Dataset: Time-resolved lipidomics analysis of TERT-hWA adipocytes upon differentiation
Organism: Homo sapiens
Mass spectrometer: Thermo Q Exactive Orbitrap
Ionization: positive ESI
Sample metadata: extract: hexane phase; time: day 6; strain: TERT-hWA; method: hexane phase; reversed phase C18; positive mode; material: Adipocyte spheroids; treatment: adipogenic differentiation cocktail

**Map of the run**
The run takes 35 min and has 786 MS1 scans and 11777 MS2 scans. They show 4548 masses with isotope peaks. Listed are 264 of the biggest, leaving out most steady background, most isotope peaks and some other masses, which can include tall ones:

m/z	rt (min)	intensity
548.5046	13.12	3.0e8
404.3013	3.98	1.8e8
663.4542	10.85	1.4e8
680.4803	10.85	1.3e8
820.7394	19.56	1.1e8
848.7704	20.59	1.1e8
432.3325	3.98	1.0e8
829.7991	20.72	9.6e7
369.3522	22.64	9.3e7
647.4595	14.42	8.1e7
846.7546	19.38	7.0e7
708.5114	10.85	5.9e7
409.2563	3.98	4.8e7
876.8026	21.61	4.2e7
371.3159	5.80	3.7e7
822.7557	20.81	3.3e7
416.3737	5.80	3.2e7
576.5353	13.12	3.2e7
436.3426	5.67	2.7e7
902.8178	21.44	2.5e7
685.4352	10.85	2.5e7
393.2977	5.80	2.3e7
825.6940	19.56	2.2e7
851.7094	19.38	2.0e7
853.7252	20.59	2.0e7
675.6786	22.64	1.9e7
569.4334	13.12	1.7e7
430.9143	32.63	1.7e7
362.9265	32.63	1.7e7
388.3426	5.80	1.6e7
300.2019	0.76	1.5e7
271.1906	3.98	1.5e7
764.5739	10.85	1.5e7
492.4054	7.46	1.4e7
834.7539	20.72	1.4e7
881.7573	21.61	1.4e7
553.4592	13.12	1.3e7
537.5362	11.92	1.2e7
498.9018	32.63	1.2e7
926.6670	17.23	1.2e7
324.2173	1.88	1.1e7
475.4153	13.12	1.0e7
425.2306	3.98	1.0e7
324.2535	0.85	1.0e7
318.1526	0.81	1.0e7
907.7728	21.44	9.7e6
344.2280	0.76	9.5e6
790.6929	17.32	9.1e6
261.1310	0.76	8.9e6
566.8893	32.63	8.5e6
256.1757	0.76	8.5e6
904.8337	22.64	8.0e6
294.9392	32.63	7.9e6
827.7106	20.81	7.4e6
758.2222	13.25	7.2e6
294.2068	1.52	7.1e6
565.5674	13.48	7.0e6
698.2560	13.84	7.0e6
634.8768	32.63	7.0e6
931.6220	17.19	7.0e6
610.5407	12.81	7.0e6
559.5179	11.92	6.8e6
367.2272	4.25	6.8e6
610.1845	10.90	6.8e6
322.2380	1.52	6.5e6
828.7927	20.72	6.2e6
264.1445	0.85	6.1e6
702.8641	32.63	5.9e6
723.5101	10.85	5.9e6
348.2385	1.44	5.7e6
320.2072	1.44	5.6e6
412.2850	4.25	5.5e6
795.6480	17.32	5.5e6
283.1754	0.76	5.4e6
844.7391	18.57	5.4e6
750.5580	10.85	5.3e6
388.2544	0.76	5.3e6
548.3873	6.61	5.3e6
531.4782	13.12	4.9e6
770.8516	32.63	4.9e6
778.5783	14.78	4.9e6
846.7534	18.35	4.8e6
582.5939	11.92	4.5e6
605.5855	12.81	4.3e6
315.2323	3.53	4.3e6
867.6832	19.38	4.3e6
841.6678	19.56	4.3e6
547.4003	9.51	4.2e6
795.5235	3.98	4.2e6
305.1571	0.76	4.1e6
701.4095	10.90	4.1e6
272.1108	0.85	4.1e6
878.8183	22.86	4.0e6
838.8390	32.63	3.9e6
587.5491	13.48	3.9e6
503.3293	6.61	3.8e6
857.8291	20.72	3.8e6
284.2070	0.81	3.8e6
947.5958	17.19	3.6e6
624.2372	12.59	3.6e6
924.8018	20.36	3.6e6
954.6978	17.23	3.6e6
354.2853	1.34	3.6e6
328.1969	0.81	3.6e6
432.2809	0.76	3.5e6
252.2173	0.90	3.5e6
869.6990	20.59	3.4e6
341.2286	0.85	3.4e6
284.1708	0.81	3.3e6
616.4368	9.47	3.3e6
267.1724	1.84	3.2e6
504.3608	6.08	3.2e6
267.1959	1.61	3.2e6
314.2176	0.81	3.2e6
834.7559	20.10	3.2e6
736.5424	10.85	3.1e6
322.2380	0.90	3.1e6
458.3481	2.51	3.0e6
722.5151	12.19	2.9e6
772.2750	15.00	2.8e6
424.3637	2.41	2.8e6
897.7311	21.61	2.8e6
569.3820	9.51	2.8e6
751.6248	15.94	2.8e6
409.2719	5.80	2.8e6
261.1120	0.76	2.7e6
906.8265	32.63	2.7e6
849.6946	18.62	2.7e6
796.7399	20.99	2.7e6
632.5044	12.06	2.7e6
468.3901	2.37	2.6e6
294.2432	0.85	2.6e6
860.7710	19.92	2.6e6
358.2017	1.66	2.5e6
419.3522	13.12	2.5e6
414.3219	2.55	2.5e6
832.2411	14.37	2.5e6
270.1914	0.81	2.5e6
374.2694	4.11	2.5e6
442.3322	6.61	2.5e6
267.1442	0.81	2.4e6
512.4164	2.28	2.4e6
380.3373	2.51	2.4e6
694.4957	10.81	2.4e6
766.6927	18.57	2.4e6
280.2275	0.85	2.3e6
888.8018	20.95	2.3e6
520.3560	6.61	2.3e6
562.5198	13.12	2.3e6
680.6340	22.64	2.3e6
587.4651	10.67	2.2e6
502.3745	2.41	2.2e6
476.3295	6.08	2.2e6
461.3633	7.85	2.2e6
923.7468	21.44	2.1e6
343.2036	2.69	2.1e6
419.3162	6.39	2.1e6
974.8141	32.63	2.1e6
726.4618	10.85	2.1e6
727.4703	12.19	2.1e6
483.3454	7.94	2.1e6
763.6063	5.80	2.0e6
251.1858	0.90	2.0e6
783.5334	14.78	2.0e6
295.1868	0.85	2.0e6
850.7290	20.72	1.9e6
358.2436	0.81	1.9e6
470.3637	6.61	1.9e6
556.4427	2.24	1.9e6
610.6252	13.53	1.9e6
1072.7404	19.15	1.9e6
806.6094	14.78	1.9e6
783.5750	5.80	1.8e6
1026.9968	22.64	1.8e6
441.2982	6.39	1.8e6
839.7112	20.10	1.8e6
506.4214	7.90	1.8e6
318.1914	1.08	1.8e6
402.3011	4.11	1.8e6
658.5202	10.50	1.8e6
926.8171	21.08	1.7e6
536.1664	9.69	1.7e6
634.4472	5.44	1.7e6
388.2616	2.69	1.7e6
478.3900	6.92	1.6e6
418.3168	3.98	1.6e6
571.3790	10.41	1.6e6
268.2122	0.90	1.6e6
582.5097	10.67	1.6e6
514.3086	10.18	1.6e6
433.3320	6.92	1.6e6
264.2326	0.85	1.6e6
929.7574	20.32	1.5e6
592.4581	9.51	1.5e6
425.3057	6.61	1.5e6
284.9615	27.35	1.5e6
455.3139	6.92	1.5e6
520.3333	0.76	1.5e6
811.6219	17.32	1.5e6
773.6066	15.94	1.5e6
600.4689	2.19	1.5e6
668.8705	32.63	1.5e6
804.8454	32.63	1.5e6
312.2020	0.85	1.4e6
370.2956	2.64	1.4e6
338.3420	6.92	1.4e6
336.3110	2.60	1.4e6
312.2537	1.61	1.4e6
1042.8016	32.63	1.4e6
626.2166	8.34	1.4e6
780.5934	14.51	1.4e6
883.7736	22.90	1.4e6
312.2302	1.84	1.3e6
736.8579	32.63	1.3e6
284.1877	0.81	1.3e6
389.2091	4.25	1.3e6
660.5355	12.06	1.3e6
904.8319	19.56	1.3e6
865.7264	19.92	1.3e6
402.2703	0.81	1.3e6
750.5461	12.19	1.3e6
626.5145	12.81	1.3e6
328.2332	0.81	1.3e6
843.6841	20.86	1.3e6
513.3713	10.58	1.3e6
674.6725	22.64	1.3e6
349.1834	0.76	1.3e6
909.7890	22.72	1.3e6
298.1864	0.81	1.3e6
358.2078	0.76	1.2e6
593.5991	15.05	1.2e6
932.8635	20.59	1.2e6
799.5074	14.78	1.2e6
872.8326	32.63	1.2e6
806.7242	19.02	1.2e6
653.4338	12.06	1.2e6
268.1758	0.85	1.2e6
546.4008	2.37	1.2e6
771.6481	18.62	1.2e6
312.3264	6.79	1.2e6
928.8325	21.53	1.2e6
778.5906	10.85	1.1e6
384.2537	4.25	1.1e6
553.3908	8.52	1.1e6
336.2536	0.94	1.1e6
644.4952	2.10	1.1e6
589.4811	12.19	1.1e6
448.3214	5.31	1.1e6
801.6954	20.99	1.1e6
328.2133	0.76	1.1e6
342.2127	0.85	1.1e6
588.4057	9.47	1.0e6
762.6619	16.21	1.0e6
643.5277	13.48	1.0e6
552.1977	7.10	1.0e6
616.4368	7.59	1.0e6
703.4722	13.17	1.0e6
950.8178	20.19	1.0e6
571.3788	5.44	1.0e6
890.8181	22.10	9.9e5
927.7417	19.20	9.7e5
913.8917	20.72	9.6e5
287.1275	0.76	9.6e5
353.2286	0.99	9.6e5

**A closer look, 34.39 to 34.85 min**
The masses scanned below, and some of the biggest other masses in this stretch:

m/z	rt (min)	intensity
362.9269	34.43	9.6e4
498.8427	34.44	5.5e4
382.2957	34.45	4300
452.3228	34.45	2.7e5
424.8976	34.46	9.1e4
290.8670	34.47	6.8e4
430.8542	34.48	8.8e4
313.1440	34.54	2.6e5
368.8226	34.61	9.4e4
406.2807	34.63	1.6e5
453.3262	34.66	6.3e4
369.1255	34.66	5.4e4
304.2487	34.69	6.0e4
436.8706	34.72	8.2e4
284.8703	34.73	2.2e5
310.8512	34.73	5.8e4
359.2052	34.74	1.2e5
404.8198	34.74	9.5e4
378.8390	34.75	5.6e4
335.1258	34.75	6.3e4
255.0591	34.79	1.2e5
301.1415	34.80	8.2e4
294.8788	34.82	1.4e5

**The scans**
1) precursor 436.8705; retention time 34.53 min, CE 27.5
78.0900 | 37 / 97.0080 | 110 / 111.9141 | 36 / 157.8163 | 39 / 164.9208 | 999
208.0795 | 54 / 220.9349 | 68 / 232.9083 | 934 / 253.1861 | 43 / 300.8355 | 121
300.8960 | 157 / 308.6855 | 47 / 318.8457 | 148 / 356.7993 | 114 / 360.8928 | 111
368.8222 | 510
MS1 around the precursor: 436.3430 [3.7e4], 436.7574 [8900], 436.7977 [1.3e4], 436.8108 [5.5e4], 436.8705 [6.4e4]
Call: Likely inorganic or metal-containing ion. Estimated probability 0.80. The spectrum may be mixed.

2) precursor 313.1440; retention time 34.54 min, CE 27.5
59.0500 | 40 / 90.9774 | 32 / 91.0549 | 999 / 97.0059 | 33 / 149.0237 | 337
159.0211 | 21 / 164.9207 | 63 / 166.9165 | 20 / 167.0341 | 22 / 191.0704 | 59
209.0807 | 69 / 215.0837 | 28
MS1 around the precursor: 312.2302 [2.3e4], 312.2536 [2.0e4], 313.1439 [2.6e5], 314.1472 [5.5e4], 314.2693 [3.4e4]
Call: [M+H]+ of C19H20O4; probably Benzyl butyl phthalate, CCCCOC(=O)c1ccccc1C(=O)OCc1ccccc1 or a near isomer. Estimated probability 0.82. Class: Benzene and substituted derivatives.
Peaks: 209.0807 = C11H13O4+ | 191.0704 = C11H11O3+ | 149.0237 = C8H5O3+ | 91.0549 = C7H7+

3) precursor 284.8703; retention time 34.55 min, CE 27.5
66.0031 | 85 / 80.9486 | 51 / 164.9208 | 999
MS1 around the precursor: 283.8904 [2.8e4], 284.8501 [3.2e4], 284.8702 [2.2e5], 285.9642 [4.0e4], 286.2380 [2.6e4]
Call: Likely inorganic or metal-containing ion. Estimated probability 0.80.

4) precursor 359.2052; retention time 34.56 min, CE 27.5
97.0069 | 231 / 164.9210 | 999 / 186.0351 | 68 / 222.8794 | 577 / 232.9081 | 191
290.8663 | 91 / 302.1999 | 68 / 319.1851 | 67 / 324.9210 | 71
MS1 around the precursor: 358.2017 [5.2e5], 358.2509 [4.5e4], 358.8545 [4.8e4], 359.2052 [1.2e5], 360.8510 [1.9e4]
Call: Best ion formula, uncertain: C21H28NO4+. What was isolated is the M+1 isotope of that ion.

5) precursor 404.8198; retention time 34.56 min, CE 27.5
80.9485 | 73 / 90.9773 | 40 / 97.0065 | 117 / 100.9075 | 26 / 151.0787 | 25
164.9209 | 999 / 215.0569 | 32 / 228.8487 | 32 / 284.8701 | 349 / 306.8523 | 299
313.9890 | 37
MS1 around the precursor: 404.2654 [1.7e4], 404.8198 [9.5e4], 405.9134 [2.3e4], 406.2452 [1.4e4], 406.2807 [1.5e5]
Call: Likely inorganic or metal-containing ion. Estimated probability 0.80.

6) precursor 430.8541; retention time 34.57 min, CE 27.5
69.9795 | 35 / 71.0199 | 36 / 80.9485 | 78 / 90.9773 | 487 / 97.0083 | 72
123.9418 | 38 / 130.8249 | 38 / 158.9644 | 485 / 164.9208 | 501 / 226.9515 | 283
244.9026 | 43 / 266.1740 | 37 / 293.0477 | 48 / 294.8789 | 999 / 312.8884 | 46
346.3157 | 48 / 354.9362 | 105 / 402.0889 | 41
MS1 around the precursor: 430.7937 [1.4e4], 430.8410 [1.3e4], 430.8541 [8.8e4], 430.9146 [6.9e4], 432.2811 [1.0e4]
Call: Likely inorganic or metal-containing ion. Estimated probability 0.80. The spectrum may be mixed.

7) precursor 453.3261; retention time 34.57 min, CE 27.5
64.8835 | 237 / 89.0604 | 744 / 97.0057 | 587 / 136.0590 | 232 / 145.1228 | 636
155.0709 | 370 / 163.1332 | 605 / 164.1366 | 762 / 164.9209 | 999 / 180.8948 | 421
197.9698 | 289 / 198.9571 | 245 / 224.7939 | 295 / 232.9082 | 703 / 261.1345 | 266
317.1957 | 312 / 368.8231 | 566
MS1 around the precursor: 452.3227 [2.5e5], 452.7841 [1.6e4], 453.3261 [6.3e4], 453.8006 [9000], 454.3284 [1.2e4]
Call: Composition C22H46NO8+; not identified further. What was isolated is the M+1 isotope of that ion.

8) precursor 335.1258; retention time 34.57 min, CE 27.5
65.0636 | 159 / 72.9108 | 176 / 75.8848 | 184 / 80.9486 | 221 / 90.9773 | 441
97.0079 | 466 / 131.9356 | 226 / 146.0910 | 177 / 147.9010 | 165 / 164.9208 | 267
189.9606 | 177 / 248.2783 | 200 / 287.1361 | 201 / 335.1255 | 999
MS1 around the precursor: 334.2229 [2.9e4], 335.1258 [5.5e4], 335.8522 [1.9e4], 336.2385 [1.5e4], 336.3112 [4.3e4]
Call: Composition C19H20NaO4+; not identified further. Another ion of the same compound would help confirm this. Some main peaks are unassigned, so the spectrum may be mixed.

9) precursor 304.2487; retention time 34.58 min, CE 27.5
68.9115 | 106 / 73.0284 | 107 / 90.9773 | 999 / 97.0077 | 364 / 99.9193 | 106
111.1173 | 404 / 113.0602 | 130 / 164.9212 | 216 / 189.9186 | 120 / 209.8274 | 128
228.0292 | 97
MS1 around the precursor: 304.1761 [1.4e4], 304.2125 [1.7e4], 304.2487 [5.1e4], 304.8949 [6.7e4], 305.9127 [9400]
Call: Best ion formula, uncertain: C16H34NO4+. A better scan would help confirm this. Some main peaks are unassigned, so the spectrum may be mixed. The spectrum may be mixed.

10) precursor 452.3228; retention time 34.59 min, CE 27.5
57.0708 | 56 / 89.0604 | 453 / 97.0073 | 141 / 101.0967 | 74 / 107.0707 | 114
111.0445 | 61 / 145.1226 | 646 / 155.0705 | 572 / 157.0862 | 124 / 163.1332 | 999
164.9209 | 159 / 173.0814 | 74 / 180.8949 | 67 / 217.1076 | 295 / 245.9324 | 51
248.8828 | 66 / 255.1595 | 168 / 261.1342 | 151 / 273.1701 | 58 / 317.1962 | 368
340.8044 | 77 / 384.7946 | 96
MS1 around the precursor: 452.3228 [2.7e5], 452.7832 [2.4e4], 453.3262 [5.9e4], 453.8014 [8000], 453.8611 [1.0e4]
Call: [M+NH4]+ of C22H42O8; best candidate, uncertain: Bis[2-(2-butoxyethoxy)ethyl] hexandioate, CCCCOCCOCCOC(=O)CCCCC(=O)OCCOCCOCCCC. Estimated probability 0.69.
Structure candidates for C22H42O8 [M+NH4]+, most likely first: Bis[2-(2-butoxyethoxy)ethyl] hexandioate, CCCCOCCOCCOC(=O)CCCCC(=O)OCCOCCOCCCC 69% | none of these 31%
Peaks: 217.1076 = C10H17O5+ | 173.0814 = C8H13O4+ | 163.1332 = C8H19O3+ | 157.0862 = C8H13O3+ | 155.0705 = C8H11O3+ | 145.1226 = C8H17O2+ | 111.0445 = C6H7O2+ | 107.0707 = C4H11O3+ | 101.0967 = C6H13O+ | 89.0604 = C4H9O2+ | 57.0708 = C4H9+

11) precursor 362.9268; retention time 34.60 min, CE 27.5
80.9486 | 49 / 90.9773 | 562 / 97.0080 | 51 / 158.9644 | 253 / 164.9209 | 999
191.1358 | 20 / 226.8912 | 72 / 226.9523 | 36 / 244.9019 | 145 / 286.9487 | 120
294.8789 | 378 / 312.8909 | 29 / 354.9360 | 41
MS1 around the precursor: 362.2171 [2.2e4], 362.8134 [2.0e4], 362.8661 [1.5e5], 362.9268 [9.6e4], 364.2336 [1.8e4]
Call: Likely salt cluster ion. Estimated probability 0.80. The spectrum may be mixed.

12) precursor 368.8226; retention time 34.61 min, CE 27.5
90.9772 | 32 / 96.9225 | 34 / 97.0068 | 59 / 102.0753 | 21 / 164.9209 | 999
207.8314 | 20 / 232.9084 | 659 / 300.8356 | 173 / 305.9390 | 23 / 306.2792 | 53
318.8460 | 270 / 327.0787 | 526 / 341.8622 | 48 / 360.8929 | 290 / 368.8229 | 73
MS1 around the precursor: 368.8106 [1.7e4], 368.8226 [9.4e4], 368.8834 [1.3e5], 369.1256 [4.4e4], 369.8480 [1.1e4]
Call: Likely inorganic or metal-containing ion. Estimated probability 0.80. The spectrum may be mixed.

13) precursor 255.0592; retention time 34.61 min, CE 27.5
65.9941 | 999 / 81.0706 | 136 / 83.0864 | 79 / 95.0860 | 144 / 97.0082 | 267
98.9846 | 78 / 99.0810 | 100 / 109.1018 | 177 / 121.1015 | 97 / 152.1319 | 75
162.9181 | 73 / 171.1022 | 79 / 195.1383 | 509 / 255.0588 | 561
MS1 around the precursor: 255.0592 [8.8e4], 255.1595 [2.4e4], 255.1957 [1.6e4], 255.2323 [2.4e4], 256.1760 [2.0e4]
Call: No confident match or formula.

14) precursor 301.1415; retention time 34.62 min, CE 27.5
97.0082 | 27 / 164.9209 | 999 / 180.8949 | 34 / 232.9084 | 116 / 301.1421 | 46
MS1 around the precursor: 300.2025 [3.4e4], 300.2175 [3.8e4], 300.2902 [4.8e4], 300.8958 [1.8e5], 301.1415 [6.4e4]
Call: Composition C16H22NaO4+; not identified further. Another ion of the same compound would help confirm this. Some main peaks are unassigned, so the spectrum may be mixed. The spectrum may be mixed.

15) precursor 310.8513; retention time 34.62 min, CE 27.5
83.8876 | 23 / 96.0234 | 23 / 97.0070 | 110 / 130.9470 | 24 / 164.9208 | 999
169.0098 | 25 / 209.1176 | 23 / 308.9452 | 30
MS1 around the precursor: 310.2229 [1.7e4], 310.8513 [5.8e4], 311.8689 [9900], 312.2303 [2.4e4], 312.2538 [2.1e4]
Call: Likely inorganic or metal-containing ion. A better scan would help confirm this. Estimated probability 0.78.

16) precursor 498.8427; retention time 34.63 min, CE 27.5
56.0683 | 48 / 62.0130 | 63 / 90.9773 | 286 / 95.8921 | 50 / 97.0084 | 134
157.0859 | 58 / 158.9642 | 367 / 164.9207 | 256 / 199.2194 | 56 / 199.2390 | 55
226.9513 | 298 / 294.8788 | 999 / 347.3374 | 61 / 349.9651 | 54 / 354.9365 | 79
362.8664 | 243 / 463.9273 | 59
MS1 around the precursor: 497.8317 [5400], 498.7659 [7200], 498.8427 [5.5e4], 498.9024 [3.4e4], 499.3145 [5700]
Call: Likely inorganic or metal-containing ion. Estimated probability 0.80. The spectrum may be mixed.

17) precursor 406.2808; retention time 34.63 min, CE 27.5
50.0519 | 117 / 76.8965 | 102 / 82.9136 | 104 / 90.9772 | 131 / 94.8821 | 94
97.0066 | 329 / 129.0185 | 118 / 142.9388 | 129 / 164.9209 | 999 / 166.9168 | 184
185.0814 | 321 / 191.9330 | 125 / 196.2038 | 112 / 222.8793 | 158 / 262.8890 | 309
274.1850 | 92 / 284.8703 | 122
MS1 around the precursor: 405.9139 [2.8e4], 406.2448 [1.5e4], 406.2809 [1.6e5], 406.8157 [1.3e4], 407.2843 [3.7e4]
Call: Best ion formula, uncertain: C20H40NO7+. This spectrum alone may not be enough to confirm it. Some main peaks are unassigned, so the spectrum may be mixed.

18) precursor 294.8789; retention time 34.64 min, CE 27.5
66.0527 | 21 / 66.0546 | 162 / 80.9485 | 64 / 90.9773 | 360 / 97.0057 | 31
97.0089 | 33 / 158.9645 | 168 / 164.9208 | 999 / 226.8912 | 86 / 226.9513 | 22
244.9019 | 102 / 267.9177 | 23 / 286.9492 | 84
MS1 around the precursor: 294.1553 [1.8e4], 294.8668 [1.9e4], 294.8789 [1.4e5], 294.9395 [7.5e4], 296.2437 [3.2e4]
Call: Likely inorganic or metal-containing ion. Estimated probability 0.80.

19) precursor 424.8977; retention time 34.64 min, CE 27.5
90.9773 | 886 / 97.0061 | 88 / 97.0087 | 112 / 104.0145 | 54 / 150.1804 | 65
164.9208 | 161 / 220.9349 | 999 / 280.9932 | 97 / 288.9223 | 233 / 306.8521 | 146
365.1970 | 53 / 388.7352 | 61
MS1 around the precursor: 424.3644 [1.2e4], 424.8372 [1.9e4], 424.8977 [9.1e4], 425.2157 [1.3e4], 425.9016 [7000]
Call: Likely inorganic or metal-containing ion. A better scan would help confirm this. Estimated probability 0.78.

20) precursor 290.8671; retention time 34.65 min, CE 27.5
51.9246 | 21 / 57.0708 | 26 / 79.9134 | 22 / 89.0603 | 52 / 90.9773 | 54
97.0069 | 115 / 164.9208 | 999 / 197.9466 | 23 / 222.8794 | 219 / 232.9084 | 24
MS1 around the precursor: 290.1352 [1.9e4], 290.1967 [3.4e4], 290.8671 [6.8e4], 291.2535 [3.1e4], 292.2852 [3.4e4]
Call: Likely inorganic or metal-containing ion. Estimated probability 0.80.

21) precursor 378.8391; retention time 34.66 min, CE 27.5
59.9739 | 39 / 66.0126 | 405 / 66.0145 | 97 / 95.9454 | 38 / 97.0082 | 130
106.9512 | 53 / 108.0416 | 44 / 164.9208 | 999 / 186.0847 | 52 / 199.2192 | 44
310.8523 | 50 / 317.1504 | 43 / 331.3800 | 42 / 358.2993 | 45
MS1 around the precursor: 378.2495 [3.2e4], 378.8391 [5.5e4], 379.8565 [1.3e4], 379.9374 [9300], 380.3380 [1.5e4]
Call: Likely inorganic or metal-containing ion. A better scan would help confirm this. Estimated probability 0.78.

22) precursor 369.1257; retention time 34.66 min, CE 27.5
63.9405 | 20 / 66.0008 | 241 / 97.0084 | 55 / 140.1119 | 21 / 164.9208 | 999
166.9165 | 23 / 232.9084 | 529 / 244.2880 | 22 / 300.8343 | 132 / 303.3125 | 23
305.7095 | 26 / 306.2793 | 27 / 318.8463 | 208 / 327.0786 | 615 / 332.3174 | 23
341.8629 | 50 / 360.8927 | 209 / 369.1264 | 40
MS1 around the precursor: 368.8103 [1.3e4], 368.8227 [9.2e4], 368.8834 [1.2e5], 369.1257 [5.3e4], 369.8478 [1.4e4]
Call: Composition C21H22O4P+; not identified further. A better scan would help confirm this. Some main peaks are unassigned, so the spectrum may be mixed. The spectrum may be mixed.

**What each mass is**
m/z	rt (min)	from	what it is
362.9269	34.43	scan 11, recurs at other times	probably a salt cluster ion (perhaps background, or a peak's tail)
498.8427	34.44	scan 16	probably an inorganic or metal-containing ion
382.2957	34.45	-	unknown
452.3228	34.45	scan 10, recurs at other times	tentatively Bis[2-(2-butoxyethoxy)ethyl] hexandioate, C22H42O8 [M+NH4]+, usually a lab contaminant (perhaps background, or a peak's tail)
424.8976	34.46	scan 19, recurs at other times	probably an inorganic or metal-containing ion (perhaps background, or a peak's tail)
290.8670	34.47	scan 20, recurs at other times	probably an inorganic or metal-containing ion (perhaps background, or a peak's tail)
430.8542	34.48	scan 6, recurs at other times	probably an inorganic or metal-containing ion (perhaps background, or a peak's tail)
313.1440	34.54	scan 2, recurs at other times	likely Benzyl butyl phthalate or an isomer, C19H20O4 [M+H]+, usually a lab contaminant (perhaps background, or a peak's tail)
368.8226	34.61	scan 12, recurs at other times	probably an inorganic or metal-containing ion (perhaps background, or a peak's tail)
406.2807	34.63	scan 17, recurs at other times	tentatively C20H40NO7+ (the spectrum may be mixed) (perhaps background, or a peak's tail)
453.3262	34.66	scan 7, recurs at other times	perhaps an isotope peak of C22H46NO8+ (perhaps background, or a peak's tail)
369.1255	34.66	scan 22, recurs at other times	probably C21H22O4P+ (the spectrum may be mixed) (perhaps background, or a peak's tail)
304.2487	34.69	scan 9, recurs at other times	tentatively C16H34NO4+ (the spectrum may be mixed) (perhaps background, or a peak's tail)
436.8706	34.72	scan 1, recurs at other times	probably an inorganic or metal-containing ion (perhaps background, or a peak's tail)
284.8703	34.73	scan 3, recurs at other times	probably an inorganic or metal-containing ion (perhaps background, or a peak's tail)
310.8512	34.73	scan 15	probably an inorganic or metal-containing ion
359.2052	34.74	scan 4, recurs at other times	perhaps an isotope peak of C21H28NO4+ (perhaps background, or a peak's tail)
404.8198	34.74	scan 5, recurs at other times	probably an inorganic or metal-containing ion (perhaps background, or a peak's tail)
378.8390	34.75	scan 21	probably an inorganic or metal-containing ion
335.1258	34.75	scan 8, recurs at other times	probably C19H20NaO4+ (the spectrum may be mixed) (perhaps background, or a peak's tail)
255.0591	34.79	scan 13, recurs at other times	unknown (perhaps background, or a peak's tail)
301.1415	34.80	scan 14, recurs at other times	probably C16H22NaO4+ (the spectrum may be mixed) (perhaps background, or a peak's tail)
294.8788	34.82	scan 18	probably an inorganic or metal-containing ion